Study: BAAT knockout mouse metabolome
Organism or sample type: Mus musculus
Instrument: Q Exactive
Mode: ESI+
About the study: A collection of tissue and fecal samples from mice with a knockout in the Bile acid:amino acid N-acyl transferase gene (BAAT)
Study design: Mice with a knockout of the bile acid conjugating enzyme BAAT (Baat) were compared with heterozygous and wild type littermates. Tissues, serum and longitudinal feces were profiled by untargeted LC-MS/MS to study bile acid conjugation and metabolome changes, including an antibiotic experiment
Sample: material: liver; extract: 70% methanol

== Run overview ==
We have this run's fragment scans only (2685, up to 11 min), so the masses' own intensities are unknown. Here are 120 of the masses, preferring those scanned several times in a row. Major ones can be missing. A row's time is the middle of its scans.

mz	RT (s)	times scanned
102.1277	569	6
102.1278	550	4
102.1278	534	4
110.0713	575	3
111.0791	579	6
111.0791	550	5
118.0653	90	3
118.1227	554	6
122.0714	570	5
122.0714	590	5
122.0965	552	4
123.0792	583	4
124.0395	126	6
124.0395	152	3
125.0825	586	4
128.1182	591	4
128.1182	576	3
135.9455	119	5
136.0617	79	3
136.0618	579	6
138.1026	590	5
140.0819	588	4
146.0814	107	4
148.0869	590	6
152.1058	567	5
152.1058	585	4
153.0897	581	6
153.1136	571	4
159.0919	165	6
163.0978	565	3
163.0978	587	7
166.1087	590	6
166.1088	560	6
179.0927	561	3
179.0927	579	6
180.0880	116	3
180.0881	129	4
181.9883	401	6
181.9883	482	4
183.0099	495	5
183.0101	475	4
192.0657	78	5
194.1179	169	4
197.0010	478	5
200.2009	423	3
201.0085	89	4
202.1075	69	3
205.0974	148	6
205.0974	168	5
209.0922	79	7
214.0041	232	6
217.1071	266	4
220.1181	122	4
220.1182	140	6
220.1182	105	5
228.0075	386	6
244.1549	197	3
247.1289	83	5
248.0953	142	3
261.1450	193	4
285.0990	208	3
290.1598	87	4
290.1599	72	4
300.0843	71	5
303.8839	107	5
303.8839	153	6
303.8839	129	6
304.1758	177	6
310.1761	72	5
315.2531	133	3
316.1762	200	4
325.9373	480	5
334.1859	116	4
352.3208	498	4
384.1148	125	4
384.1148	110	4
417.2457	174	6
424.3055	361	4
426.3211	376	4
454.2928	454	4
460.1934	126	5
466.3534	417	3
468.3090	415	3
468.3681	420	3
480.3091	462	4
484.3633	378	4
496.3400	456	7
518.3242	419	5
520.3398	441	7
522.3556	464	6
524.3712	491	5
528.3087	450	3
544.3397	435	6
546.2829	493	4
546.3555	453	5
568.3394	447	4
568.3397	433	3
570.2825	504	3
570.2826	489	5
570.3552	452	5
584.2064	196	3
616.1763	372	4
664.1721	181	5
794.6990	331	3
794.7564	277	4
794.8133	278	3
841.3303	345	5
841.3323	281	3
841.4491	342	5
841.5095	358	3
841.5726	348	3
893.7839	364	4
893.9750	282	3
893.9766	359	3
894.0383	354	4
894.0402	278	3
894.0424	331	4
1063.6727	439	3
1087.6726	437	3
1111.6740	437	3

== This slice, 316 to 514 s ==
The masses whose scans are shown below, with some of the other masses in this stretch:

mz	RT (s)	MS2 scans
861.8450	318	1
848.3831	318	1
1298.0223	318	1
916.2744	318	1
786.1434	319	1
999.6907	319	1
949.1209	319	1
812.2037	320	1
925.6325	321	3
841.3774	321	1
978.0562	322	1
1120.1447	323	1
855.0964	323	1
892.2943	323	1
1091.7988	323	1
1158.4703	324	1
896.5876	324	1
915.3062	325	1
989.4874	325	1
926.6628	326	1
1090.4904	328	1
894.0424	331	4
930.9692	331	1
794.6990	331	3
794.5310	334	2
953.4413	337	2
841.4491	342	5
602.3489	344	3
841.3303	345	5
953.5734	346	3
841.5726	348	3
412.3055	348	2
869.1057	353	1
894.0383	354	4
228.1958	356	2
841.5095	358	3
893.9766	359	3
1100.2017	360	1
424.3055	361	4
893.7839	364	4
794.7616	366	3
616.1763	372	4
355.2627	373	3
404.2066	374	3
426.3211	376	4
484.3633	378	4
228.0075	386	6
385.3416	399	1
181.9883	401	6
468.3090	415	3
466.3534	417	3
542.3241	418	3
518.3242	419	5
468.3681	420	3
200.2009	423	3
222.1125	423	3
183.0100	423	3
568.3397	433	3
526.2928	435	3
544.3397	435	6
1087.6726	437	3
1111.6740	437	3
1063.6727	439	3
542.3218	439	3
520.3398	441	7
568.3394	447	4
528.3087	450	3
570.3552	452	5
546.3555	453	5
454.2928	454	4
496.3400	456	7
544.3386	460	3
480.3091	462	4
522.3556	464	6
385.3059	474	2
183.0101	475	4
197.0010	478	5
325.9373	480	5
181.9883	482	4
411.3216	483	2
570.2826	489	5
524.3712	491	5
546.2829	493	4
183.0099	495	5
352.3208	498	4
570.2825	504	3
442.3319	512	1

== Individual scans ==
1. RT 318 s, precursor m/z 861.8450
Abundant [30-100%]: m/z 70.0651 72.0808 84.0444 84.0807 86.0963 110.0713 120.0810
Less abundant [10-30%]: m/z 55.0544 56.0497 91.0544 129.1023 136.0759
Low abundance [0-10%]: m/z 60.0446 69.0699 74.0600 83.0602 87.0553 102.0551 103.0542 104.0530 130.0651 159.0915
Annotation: By mass alone: 159.0915 C10H11N2+, 136.0759 C8H10NO+, 130.0651 C9H8N+, 110.0713 C5H8N3+, 103.0542 C8H7+, 102.0551 C4H8NO2+, 91.0544 C7H7+, 87.0553 C3H7N2O+, 86.0963 C5H12N+, 84.0807 C5H10N+, 84.0444 C4H6NO+, 83.0602 C4H7N2+, 74.0600 C3H8NO+, 72.0808 C4H10N+, 70.0651 C4H8N+, 69.0699 C5H9+, 60.0446 C2H6NO+, 56.0497 C3H6N+, 55.0544 C4H7+. Possible markers: 136.0759 (tyrosine immonium), 110.0713 (histidine immonium), 86.0963 (leucine or isoleucine immonium).

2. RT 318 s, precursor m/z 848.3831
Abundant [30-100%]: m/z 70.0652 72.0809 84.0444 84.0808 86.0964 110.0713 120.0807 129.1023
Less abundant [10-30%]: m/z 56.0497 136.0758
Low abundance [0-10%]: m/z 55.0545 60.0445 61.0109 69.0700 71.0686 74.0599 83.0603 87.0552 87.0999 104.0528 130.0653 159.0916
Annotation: By mass alone: 159.0916 C10H11N2+, 136.0758 C8H10NO+, 130.0653 C9H8N+, 110.0713 C5H8N3+, 87.0552 C3H7N2O+, 86.0964 C5H12N+, 84.0808 C5H10N+, 84.0444 C4H6NO+, 83.0603 C4H7N2+, 74.0599 C3H8NO+, 72.0809 C4H10N+, 70.0652 C4H8N+, 69.0700 C5H9+, 60.0445 C2H6NO+, 56.0497 C3H6N+, 55.0545 C4H7+. Possible markers: 136.0758 (tyrosine immonium), 110.0713 (histidine immonium), 86.0964 (leucine or isoleucine immonium).

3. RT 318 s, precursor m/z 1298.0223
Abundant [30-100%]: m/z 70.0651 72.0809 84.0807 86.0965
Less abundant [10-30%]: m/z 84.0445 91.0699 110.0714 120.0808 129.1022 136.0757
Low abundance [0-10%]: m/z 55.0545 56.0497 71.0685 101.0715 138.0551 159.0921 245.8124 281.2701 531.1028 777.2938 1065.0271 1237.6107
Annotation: By mass alone: 159.0921 C10H11N2+, 138.0551 C7H8NO2+, 136.0757 C8H10NO+, 110.0714 C5H8N3+, 101.0715 C4H9N2O+, 86.0965 C5H12N+, 84.0807 C5H10N+, 84.0445 C4H6NO+, 72.0809 C4H10N+, 70.0651 C4H8N+, 56.0497 C3H6N+, 55.0545 C4H7+. Possible markers: 110.0714 (histidine immonium), 86.0965 (leucine or isoleucine immonium), 84.0807 (lysine or pipecolate immonium).

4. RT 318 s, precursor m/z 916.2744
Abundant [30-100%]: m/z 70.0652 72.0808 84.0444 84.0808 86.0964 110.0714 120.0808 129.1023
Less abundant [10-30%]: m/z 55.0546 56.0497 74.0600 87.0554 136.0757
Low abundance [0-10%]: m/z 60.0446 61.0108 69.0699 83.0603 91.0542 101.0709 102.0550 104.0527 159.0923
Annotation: By mass alone: 159.0923 C10H11N2+, 136.0757 C8H10NO+, 110.0714 C5H8N3+, 102.0550 C4H8NO2+, 101.0709 C4H9N2O+, 91.0542 C7H7+, 87.0554 C3H7N2O+, 86.0964 C5H12N+, 84.0808 C5H10N+, 84.0444 C4H6NO+, 83.0603 C4H7N2+, 74.0600 C3H8NO+, 72.0808 C4H10N+, 70.0652 C4H8N+, 69.0699 C5H9+, 60.0446 C2H6NO+, 56.0497 C3H6N+, 55.0546 C4H7+. Possible markers: 136.0757 (tyrosine immonium), 110.0714 (histidine immonium), 86.0964 (leucine or isoleucine immonium).

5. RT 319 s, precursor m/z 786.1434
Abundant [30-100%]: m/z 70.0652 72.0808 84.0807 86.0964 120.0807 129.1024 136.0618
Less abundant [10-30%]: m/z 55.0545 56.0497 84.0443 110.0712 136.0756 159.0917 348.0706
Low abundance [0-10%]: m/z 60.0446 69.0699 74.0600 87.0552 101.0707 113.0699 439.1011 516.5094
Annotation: By mass alone: 159.0917 C10H11N2+, 136.0756 C8H10NO+, 136.0618 C5H6N5+, 110.0712 C5H8N3+, 101.0707 C4H9N2O+, 87.0552 C3H7N2O+, 86.0964 C5H12N+, 84.0807 C5H10N+, 84.0443 C4H6NO+, 74.0600 C3H8NO+, 72.0808 C4H10N+, 70.0652 C4H8N+, 69.0699 C5H9+, 60.0446 C2H6NO+, 56.0497 C3H6N+, 55.0545 C4H7+. Possible markers: 136.0756 (tyrosine immonium), 136.0618 (protonated adenine), 110.0712 (histidine immonium).

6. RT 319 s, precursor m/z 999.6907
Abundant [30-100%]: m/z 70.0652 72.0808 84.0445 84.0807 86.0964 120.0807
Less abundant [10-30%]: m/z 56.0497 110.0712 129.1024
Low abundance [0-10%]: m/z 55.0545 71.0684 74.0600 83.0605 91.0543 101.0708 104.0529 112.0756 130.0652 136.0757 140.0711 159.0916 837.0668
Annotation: By mass alone: 159.0916 C10H11N2+, 140.0711 C7H10NO2+, 136.0757 C8H10NO+, 130.0652 C9H8N+, 112.0756 C6H10NO+, 110.0712 C5H8N3+, 101.0708 C4H9N2O+, 91.0543 C7H7+, 86.0964 C5H12N+, 84.0807 C5H10N+, 84.0445 C4H6NO+, 83.0605 C4H7N2+, 74.0600 C3H8NO+, 72.0808 C4H10N+, 70.0652 C4H8N+, 56.0497 C3H6N+, 55.0545 C4H7+. Possible markers: 110.0712 (histidine immonium), 86.0964 (leucine or isoleucine immonium), 84.0807 (lysine or pipecolate immonium).

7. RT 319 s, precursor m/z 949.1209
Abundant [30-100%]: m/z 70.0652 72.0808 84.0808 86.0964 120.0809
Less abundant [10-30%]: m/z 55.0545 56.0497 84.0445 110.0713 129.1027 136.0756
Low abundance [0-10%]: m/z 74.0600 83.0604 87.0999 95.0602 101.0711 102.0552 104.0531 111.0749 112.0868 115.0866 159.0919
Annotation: By mass alone: 159.0919 C10H11N2+, 136.0756 C8H10NO+, 115.0866 C5H11N2O+, 110.0713 C5H8N3+, 102.0552 C4H8NO2+, 101.0711 C4H9N2O+, 86.0964 C5H12N+, 84.0808 C5H10N+, 84.0445 C4H6NO+, 83.0604 C4H7N2+, 74.0600 C3H8NO+, 72.0808 C4H10N+, 70.0652 C4H8N+, 56.0497 C3H6N+, 55.0545 C4H7+. Possible markers: 110.0713 (histidine immonium), 86.0964 (leucine or isoleucine immonium), 84.0808 (lysine or pipecolate immonium).

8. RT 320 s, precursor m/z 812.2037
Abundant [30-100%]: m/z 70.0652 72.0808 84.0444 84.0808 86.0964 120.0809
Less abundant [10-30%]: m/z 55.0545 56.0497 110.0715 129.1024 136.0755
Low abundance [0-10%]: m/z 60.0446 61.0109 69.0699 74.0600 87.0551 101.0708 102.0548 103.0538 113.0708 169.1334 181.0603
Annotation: By mass alone: 136.0755 C8H10NO+, 113.0708 C5H9N2O+, 110.0715 C5H8N3+, 103.0538 C8H7+, 102.0548 C4H8NO2+, 101.0708 C4H9N2O+, 87.0551 C3H7N2O+, 86.0964 C5H12N+, 84.0808 C5H10N+, 84.0444 C4H6NO+, 72.0808 C4H10N+, 70.0652 C4H8N+, 69.0699 C5H9+, 60.0446 C2H6NO+, 56.0497 C3H6N+, 55.0545 C4H7+. Possible markers: 136.0755 (tyrosine immonium), 110.0715 (histidine immonium), 86.0964 (leucine or isoleucine immonium).

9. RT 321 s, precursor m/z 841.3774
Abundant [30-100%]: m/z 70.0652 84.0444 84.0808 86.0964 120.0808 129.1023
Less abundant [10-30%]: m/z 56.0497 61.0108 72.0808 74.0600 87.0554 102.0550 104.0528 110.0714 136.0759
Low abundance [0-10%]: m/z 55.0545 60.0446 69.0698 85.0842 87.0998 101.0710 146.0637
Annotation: By mass alone: 136.0759 C8H10NO+, 110.0714 C5H8N3+, 102.0550 C4H8NO2+, 101.0710 C4H9N2O+, 87.0554 C3H7N2O+, 86.0964 C5H12N+, 84.0808 C5H10N+, 84.0444 C4H6NO+, 74.0600 C3H8NO+, 72.0808 C4H10N+, 70.0652 C4H8N+, 69.0698 C5H9+, 60.0446 C2H6NO+, 56.0497 C3H6N+. Possible markers: 86.0964 (leucine or isoleucine immonium), 84.0808 (lysine or pipecolate immonium), 84.0444 (glutamate or glutamine fragment).

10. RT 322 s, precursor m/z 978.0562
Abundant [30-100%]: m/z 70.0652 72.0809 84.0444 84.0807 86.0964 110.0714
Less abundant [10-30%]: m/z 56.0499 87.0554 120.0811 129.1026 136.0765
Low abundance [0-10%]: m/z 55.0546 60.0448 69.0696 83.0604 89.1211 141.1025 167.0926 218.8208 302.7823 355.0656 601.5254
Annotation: By mass alone: 167.0926 C7H11N4O+, 141.1025 C7H13N2O+, 110.0714 C5H8N3+, 87.0554 C3H7N2O+, 86.0964 C5H12N+, 84.0807 C5H10N+, 84.0444 C4H6NO+, 83.0604 C4H7N2+, 72.0809 C4H10N+, 70.0652 C4H8N+, 69.0696 C5H9+, 60.0448 C2H6NO+, 56.0499 C3H6N+, 55.0546 C4H7+. Possible markers: 110.0714 (histidine immonium), 86.0964 (leucine or isoleucine immonium), 84.0807 (lysine or pipecolate immonium).

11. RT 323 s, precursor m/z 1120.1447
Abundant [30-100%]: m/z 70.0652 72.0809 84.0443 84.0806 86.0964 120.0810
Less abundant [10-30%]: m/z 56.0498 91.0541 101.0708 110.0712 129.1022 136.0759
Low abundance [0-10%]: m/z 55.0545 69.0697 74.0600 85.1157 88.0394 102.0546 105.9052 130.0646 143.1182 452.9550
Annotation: By mass alone: 143.1182 C7H15N2O+, 136.0759 C8H10NO+, 130.0646 C9H8N+, 110.0712 C5H8N3+, 102.0546 C4H8NO2+, 101.0708 C4H9N2O+, 91.0541 C7H7+, 88.0394 C3H6NO2+, 86.0964 C5H12N+, 84.0806 C5H10N+, 84.0443 C4H6NO+, 74.0600 C3H8NO+, 72.0809 C4H10N+, 70.0652 C4H8N+, 69.0697 C5H9+, 56.0498 C3H6N+, 55.0545 C4H7+. Possible markers: 136.0759 (tyrosine immonium), 110.0712 (histidine immonium), 86.0964 (leucine or isoleucine immonium).

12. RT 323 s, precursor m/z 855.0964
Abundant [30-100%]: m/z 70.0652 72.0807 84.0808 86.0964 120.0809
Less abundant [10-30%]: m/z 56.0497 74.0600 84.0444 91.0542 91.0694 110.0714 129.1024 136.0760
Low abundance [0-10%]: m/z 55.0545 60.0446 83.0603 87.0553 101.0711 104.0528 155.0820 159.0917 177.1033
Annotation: By mass alone: 159.0917 C10H11N2+, 155.0820 C7H11N2O2+, 136.0760 C8H10NO+, 110.0714 C5H8N3+, 101.0711 C4H9N2O+, 91.0542 C7H7+, 87.0553 C3H7N2O+, 86.0964 C5H12N+, 84.0808 C5H10N+, 84.0444 C4H6NO+, 83.0603 C4H7N2+, 74.0600 C3H8NO+, 72.0807 C4H10N+, 70.0652 C4H8N+, 60.0446 C2H6NO+, 56.0497 C3H6N+, 55.0545 C4H7+. Possible markers: 136.0760 (tyrosine immonium), 110.0714 (histidine immonium), 86.0964 (leucine or isoleucine immonium).

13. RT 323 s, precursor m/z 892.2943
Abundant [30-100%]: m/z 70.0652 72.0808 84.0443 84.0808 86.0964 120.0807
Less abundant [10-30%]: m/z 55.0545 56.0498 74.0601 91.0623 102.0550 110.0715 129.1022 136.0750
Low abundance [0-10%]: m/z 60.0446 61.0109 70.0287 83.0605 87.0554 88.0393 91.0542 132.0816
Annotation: By mass alone: 110.0715 C5H8N3+, 102.0550 C4H8NO2+, 91.0542 C7H7+, 88.0393 C3H6NO2+, 87.0554 C3H7N2O+, 86.0964 C5H12N+, 84.0808 C5H10N+, 84.0443 C4H6NO+, 83.0605 C4H7N2+, 74.0601 C3H8NO+, 72.0808 C4H10N+, 70.0652 C4H8N+, 70.0287 C3H4NO+, 60.0446 C2H6NO+, 56.0498 C3H6N+, 55.0545 C4H7+. Possible markers: 110.0715 (histidine immonium), 86.0964 (leucine or isoleucine immonium), 84.0808 (lysine or pipecolate immonium).

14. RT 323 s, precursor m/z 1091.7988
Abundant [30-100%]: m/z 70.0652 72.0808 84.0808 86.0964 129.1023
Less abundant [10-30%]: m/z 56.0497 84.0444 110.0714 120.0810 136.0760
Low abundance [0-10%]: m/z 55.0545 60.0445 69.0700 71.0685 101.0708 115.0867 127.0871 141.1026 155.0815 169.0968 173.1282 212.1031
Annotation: By mass alone: 155.0815 C7H11N2O2+, 136.0760 C8H10NO+, 127.0871 C6H11N2O+, 115.0867 C5H11N2O+, 110.0714 C5H8N3+, 101.0708 C4H9N2O+, 86.0964 C5H12N+, 84.0808 C5H10N+, 84.0444 C4H6NO+, 72.0808 C4H10N+, 70.0652 C4H8N+, 60.0445 C2H6NO+, 56.0497 C3H6N+, 55.0545 C4H7+. Possible markers: 86.0964 (leucine or isoleucine immonium), 84.0808 (lysine or pipecolate immonium), 84.0444 (glutamate or glutamine fragment).

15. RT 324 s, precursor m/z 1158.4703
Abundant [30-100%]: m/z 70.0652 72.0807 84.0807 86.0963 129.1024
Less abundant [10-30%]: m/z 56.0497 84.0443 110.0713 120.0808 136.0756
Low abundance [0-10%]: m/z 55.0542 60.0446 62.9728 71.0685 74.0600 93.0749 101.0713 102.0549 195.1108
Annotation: By mass alone: 136.0756 C8H10NO+, 110.0713 C5H8N3+, 102.0549 C4H8NO2+, 101.0713 C4H9N2O+, 86.0963 C5H12N+, 84.0807 C5H10N+, 84.0443 C4H6NO+, 74.0600 C3H8NO+, 72.0807 C4H10N+, 70.0652 C4H8N+, 60.0446 C2H6NO+, 56.0497 C3H6N+, 55.0542 C4H7+. Possible markers: 136.0756 (tyrosine immonium), 110.0713 (histidine immonium), 86.0963 (leucine or isoleucine immonium).

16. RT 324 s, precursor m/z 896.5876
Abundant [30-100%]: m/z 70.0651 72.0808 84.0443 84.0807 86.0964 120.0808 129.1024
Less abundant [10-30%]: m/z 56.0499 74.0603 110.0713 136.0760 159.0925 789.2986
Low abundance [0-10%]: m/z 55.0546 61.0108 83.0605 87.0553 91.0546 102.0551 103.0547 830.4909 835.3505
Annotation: By mass alone: 136.0760 C8H10NO+, 110.0713 C5H8N3+, 103.0547 C8H7+, 102.0551 C4H8NO2+, 91.0546 C7H7+, 87.0553 C3H7N2O+, 86.0964 C5H12N+, 84.0807 C5H10N+, 84.0443 C4H6NO+, 83.0605 C4H7N2+, 74.0603 C3H8NO+, 72.0808 C4H10N+, 70.0651 C4H8N+, 56.0499 C3H6N+, 55.0546 C4H7+. Possible markers: 136.0760 (tyrosine immonium), 110.0713 (histidine immonium), 86.0964 (leucine or isoleucine immonium).

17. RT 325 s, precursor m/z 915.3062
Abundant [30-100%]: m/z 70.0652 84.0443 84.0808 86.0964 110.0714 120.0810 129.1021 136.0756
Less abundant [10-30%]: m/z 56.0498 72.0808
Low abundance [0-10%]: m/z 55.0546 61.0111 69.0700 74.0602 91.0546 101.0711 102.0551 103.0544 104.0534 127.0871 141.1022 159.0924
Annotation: By mass alone: 159.0924 C10H11N2+, 141.1022 C7H13N2O+, 136.0756 C8H10NO+, 127.0871 C6H11N2O+, 110.0714 C5H8N3+, 103.0544 C8H7+, 102.0551 C4H8NO2+, 101.0711 C4H9N2O+, 91.0546 C7H7+, 86.0964 C5H12N+, 84.0808 C5H10N+, 84.0443 C4H6NO+, 74.0602 C3H8NO+, 72.0808 C4H10N+, 70.0652 C4H8N+, 69.0700 C5H9+, 56.0498 C3H6N+, 55.0546 C4H7+. Possible markers: 136.0756 (tyrosine immonium), 110.0714 (histidine immonium), 86.0964 (leucine or isoleucine immonium).

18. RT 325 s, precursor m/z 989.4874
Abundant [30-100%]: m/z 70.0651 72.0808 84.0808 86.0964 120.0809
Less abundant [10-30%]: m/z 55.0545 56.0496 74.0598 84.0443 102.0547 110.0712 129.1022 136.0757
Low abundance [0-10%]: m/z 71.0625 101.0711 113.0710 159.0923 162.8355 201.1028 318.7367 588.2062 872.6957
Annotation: Tentative composition C44H69N12O12S+.
Ranked candidates for C44H68N12O12S [M+H]+: CCC(C)C1NC(=O)C(Cc2ccc(O)cc2)NC(=O)C(N)CCSCC(C(=O)N2CCCC2C(=O)NC(CC(C)C)C(=O)NCC(N)=O)NC(=O)C(CC(N)=O)NC(=O)C(CCC(N)=O)NC1=O: 23% | other: 77%
Annotated peaks: 55.0545 = C4H7+ | 56.0496 = C3H6N+ | 70.0651 = C4H8N+ | 72.0808 = C4H10N+ | 74.0598 = C3H8NO+ | 84.0443 = C4H6NO+ | 84.0808 = C5H10N+ | 86.0964 = C5H12N+ | 101.0711 = C4H9N2O+ | 102.0547 = C4H8NO2+ | 110.0712 = C5H8N3+ | 113.0710 = C5H9N2O+ | 136.0757 = C8H10NO+ | 159.0923 = C10H11N2+ | 201.1028 = C12H13N2O+

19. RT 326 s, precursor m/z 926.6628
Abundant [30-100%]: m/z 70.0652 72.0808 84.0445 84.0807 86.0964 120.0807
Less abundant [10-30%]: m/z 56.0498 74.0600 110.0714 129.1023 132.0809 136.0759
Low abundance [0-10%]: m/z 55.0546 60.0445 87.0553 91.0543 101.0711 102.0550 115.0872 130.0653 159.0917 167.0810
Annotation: By mass alone: 159.0917 C10H11N2+, 136.0759 C8H10NO+, 132.0809 C9H10N+, 130.0653 C9H8N+, 115.0872 C5H11N2O+, 110.0714 C5H8N3+, 102.0550 C4H8NO2+, 101.0711 C4H9N2O+, 91.0543 C7H7+, 87.0553 C3H7N2O+, 86.0964 C5H12N+, 84.0807 C5H10N+, 84.0445 C4H6NO+, 74.0600 C3H8NO+, 72.0808 C4H10N+, 70.0652 C4H8N+, 60.0445 C2H6NO+, 56.0498 C3H6N+, 55.0546 C4H7+. Possible markers: 136.0759 (tyrosine immonium), 110.0714 (histidine immonium), 86.0964 (leucine or isoleucine immonium).

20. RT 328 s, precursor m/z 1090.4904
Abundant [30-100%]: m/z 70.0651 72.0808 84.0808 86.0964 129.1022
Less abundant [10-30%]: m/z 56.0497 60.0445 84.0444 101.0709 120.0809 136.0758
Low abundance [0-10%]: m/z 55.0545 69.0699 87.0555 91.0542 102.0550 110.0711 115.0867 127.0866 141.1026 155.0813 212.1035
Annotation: By mass alone: 155.0813 C7H11N2O2+, 136.0758 C8H10NO+, 127.0866 C6H11N2O+, 115.0867 C5H11N2O+, 110.0711 C5H8N3+, 102.0550 C4H8NO2+, 101.0709 C4H9N2O+, 91.0542 C7H7+, 87.0555 C3H7N2O+, 86.0964 C5H12N+, 84.0808 C5H10N+, 84.0444 C4H6NO+, 72.0808 C4H10N+, 70.0651 C4H8N+, 69.0699 C5H9+, 60.0445 C2H6NO+, 56.0497 C3H6N+, 55.0545 C4H7+. Possible markers: 86.0964 (leucine or isoleucine immonium), 84.0808 (lysine or pipecolate immonium), 84.0444 (glutamate or glutamine fragment).

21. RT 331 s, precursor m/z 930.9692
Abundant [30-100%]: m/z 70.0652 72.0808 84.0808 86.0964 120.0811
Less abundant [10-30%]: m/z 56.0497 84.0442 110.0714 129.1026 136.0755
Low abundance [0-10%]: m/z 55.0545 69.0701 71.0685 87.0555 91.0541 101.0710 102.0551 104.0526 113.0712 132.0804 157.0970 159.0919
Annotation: By mass alone: 159.0919 C10H11N2+, 136.0755 C8H10NO+, 113.0712 C5H9N2O+, 110.0714 C5H8N3+, 102.0551 C4H8NO2+, 101.0710 C4H9N2O+, 91.0541 C7H7+, 87.0555 C3H7N2O+, 86.0964 C5H12N+, 84.0808 C5H10N+, 84.0442 C4H6NO+, 72.0808 C4H10N+, 70.0652 C4H8N+, 56.0497 C3H6N+, 55.0545 C4H7+. Possible markers: 136.0755 (tyrosine immonium), 110.0714 (histidine immonium), 86.0964 (leucine or isoleucine immonium).

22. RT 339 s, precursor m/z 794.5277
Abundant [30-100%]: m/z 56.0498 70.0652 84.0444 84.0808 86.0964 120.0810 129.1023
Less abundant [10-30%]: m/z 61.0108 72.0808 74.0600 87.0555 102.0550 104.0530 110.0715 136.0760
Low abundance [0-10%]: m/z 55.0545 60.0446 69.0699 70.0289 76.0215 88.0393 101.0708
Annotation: By mass alone: 136.0760 C8H10NO+, 110.0715 C5H8N3+, 102.0550 C4H8NO2+, 101.0708 C4H9N2O+, 88.0393 C3H6NO2+, 87.0555 C3H7N2O+, 86.0964 C5H12N+, 84.0808 C5H10N+, 84.0444 C4H6NO+, 74.0600 C3H8NO+, 72.0808 C4H10N+, 70.0652 C4H8N+, 69.0699 C5H9+, 60.0446 C2H6NO+, 56.0498 C3H6N+. Possible markers: 86.0964 (leucine or isoleucine immonium), 84.0808 (lysine or pipecolate immonium), 84.0444 (glutamate or glutamine fragment).

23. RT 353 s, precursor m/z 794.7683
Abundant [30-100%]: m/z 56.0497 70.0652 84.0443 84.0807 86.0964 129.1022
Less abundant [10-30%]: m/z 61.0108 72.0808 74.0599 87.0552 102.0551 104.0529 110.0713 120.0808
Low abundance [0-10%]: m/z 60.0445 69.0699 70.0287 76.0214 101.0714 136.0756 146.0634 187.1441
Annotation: By mass alone: 136.0756 C8H10NO+, 110.0713 C5H8N3+, 102.0551 C4H8NO2+, 101.0714 C4H9N2O+, 87.0552 C3H7N2O+, 86.0964 C5H12N+, 84.0807 C5H10N+, 84.0443 C4H6NO+, 74.0599 C3H8NO+, 72.0808 C4H10N+, 70.0652 C4H8N+, 70.0287 C3H4NO+, 69.0699 C5H9+, 60.0445 C2H6NO+, 56.0497 C3H6N+. Possible markers: 110.0713 (histidine immonium), 86.0964 (leucine or isoleucine immonium), 84.0807 (lysine or pipecolate immonium).

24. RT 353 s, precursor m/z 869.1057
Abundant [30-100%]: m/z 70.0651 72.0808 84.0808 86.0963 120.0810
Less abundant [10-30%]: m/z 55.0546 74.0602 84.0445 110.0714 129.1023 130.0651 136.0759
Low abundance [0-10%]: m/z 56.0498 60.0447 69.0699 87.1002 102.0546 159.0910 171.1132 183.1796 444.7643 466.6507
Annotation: By mass alone: 171.1132 C8H15N2O2+, 136.0759 C8H10NO+, 130.0651 C9H8N+, 110.0714 C5H8N3+, 102.0546 C4H8NO2+, 86.0963 C5H12N+, 84.0808 C5H10N+, 84.0445 C4H6NO+, 74.0602 C3H8NO+, 72.0808 C4H10N+, 70.0651 C4H8N+, 69.0699 C5H9+, 60.0447 C2H6NO+, 56.0498 C3H6N+, 55.0546 C4H7+. Possible markers: 136.0759 (tyrosine immonium), 110.0714 (histidine immonium), 86.0963 (leucine or isoleucine immonium).

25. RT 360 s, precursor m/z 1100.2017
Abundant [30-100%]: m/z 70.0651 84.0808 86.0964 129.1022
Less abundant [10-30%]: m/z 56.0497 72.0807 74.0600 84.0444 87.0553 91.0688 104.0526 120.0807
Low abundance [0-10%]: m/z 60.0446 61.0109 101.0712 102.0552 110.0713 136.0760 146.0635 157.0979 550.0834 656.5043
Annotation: By mass alone: 136.0760 C8H10NO+, 110.0713 C5H8N3+, 102.0552 C4H8NO2+, 101.0712 C4H9N2O+, 87.0553 C3H7N2O+, 86.0964 C5H12N+, 84.0808 C5H10N+, 84.0444 C4H6NO+, 74.0600 C3H8NO+, 72.0807 C4H10N+, 70.0651 C4H8N+, 60.0446 C2H6NO+, 56.0497 C3H6N+. Possible markers: 86.0964 (leucine or isoleucine immonium), 84.0808 (lysine or pipecolate immonium), 84.0444 (glutamate or glutamine fragment).

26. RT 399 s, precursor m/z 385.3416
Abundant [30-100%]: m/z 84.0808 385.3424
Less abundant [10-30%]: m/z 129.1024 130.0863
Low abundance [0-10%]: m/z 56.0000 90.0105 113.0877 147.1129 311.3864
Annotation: Likely Lys-C16:0, CCCCCCCCCCCCCCCC(=O)NC(CCCCN)C(=O)O or a close isomer (C22H44N2O3, [M+H]+). Likely class: Carboxylic acids and derivatives.
Annotated peaks: 84.0808 = C5H10N+ | 130.0863 = C6H12NO2+ | 147.1129 = C6H15N2O2+ | 385.3424 = C22H45N2O3+ (precursor)

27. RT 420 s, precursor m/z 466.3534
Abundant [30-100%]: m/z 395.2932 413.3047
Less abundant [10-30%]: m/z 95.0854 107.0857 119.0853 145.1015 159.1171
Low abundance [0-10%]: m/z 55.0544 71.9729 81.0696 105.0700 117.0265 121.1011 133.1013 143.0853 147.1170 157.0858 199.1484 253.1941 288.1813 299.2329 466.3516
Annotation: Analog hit: trihydroxycholestanoic acid | CC(CCCC(C)C1CCC2C3C(O)CC4CC(O)CCC4(C)C3CC(O)C12C)C(=O)O | [M+NH4]+ | delta -2.0157 | -H2. 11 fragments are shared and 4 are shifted. That gives C27H44O5 ([M+NH4]+). The link is tentative.
Annotated peaks: 81.0696 = C6H9+ | 95.0854 = C7H11+ | 105.0700 = C8H9+ | 107.0857 = C8H11+ | 119.0853 = C9H11+ | 121.1011 = C9H13+ | 133.1013 = C10H13+ | 143.0853 = C11H11+ | 145.1015 = C11H13+ | 147.1170 = C11H15+ | 159.1171 = C12H15+ | 199.1484 = C15H19+ | 253.1941 = C19H25+ | 395.2932 = C27H39O2+ | 413.3047 = C27H41O3+ (loss of 2 H2O + NH3) | 466.3516 = C27H48NO5+ (precursor)

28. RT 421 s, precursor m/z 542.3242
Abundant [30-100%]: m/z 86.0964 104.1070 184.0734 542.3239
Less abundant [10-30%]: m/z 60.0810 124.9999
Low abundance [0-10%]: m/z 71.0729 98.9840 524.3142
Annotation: [M+H]+ of LPC 20:5, C28H48NO7P (rule-based lipid annotation). The chain is known only by its carbons and double bonds.
Annotated peaks: 60.0810 = C3H10N+ | 86.0964 = C5H12N+ | 104.1070 = C5H14NO+ | 124.9999 = C2H6O4P+ | 184.0734 = C5H15NO4P+ | 524.3142 = C28H47NO6P+ (loss of H2O) | 542.3239 = C28H49NO7P+ (precursor)

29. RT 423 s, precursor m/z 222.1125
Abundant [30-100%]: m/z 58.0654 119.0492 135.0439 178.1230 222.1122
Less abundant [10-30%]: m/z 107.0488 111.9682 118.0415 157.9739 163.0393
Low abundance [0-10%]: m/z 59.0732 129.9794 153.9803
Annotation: Ion formula C12H16NO3+; adduct and structure open.
Annotated peaks: 58.0654 = C3H8N+ (loss of C9H8O3) | 107.0488 = C7H7O+ (loss of C5H9NO2) | 118.0415 = C8H6O+• | 119.0492 = C8H7O+ (loss of C4H9NO2) | 135.0439 = C8H7O2+ (loss of C4H9NO) | 163.0393 = C9H7O3+ (loss of C3H9N) | 178.1230 = C11H16NO+ (loss of CO2) | 222.1122 = C12H16NO3+ (precursor)

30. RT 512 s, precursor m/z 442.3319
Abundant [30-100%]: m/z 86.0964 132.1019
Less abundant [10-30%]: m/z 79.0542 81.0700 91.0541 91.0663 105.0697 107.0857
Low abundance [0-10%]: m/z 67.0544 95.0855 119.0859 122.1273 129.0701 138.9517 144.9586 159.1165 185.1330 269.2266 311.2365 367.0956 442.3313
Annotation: Likely formula C28H43NO3 ([M+H]+, ion C28H44NO3+). Likely class: Carboxylic acids and derivatives.
Annotated peaks: 67.0544 = C5H7+ | 79.0542 = C6H7+ | 81.0700 = C6H9+ | 86.0964 = C5H12N+ | 91.0541 = C7H7+ | 95.0855 = C7H11+ | 105.0697 = C8H9+ | 107.0857 = C8H11+ | 119.0859 = C9H11+ | 129.0701 = C10H9+ | 132.1019 = C6H14NO2+ | 159.1165 = C12H15+ | 185.1330 = C14H17+ | 269.2266 = C20H29+ (loss of C8H15NO3) | 311.2365 = C22H31O+ (loss of C6H13NO2) | 442.3313 = C28H44NO3+ (precursor)

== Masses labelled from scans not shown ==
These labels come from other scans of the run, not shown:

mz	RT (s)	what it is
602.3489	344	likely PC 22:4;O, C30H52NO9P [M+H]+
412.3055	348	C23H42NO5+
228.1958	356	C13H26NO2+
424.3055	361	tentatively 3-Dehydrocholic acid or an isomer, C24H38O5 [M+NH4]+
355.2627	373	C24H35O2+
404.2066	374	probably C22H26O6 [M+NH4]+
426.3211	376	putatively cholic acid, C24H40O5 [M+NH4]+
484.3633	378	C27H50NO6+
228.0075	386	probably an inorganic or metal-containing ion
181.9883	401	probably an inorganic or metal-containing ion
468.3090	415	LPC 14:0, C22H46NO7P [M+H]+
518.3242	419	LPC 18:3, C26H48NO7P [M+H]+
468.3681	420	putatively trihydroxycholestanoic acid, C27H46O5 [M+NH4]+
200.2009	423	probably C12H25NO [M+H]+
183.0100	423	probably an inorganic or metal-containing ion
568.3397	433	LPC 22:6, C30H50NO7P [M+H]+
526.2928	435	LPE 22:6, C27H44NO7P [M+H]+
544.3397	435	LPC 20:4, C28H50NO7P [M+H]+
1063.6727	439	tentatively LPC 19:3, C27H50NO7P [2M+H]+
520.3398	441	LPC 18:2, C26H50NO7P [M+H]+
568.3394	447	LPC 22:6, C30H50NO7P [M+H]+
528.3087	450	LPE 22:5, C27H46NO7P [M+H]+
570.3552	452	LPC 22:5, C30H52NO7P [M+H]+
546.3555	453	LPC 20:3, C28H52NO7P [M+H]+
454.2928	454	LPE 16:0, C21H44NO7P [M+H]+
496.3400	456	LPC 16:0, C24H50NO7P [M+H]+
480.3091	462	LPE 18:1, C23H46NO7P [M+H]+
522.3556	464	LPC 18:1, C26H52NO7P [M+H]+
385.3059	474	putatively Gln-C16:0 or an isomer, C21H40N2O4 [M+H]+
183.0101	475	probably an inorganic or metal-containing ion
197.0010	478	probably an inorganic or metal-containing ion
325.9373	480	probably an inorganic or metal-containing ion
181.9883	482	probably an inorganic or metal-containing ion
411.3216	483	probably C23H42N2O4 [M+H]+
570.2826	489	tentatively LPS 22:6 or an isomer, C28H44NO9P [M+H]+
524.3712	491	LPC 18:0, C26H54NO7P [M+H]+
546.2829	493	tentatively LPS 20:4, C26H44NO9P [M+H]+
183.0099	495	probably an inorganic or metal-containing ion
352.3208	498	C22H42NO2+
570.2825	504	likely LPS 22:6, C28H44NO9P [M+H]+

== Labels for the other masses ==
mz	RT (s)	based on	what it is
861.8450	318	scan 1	unlabelled
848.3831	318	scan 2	unlabelled
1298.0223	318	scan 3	unlabelled
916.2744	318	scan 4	unlabelled
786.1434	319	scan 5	unlabelled
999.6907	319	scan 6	unlabelled
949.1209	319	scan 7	unlabelled
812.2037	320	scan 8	unlabelled
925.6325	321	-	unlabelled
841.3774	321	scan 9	unlabelled
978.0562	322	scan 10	unlabelled
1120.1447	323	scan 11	unlabelled
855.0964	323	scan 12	unlabelled
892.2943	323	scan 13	unlabelled
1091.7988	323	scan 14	unlabelled
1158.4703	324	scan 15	unlabelled
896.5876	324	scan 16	unlabelled
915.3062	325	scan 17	unlabelled
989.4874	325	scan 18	tentatively C44H69N12O12S+
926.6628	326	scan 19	unlabelled
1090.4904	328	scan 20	unlabelled
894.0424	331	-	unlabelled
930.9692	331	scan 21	unlabelled
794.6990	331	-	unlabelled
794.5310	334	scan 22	unlabelled
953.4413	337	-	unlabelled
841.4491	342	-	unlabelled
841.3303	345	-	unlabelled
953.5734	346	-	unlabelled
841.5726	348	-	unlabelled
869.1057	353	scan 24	unlabelled
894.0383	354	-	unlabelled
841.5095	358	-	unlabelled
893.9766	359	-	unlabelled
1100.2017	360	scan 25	unlabelled
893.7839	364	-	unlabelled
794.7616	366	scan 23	unlabelled
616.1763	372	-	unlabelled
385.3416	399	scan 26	likely Lys-C16:0 or an isomer, C22H44N2O3 [M+H]+
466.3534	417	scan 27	probably C27H44O5 [M+NH4]+
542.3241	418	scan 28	LPC 20:5, C28H48NO7P [M+H]+
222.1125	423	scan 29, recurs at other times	C12H16NO3+ (perhaps background, or a peak's tail)
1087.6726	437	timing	probably [2M+H]+ of the molecule that gives 544.3397 (LPC 20:4)
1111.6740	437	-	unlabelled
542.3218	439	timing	probably [M+Na]+ of the molecule that gives 520.3398 (LPC 18:2)
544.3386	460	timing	probably [M+Na]+ of the molecule that gives 522.3556 (LPC 18:1)
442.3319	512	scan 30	probably C28H43NO3 [M+H]+

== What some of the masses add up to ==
- At 435 s, 2 masses probably come from one molecule, LPC 20:4 (C28H50NO7P): 544.3397 [M+H]+ and 1087.6726 [2M+H]+.
- At 441 s, 2 masses probably come from one molecule, LPC 18:2 (C26H50NO7P): 520.3398 [M+H]+ and 542.3218 [M+Na]+.
- At 464 s, 2 masses probably come from one molecule, LPC 18:1 (C26H52NO7P): 522.3556 [M+H]+ and 544.3386 [M+Na]+.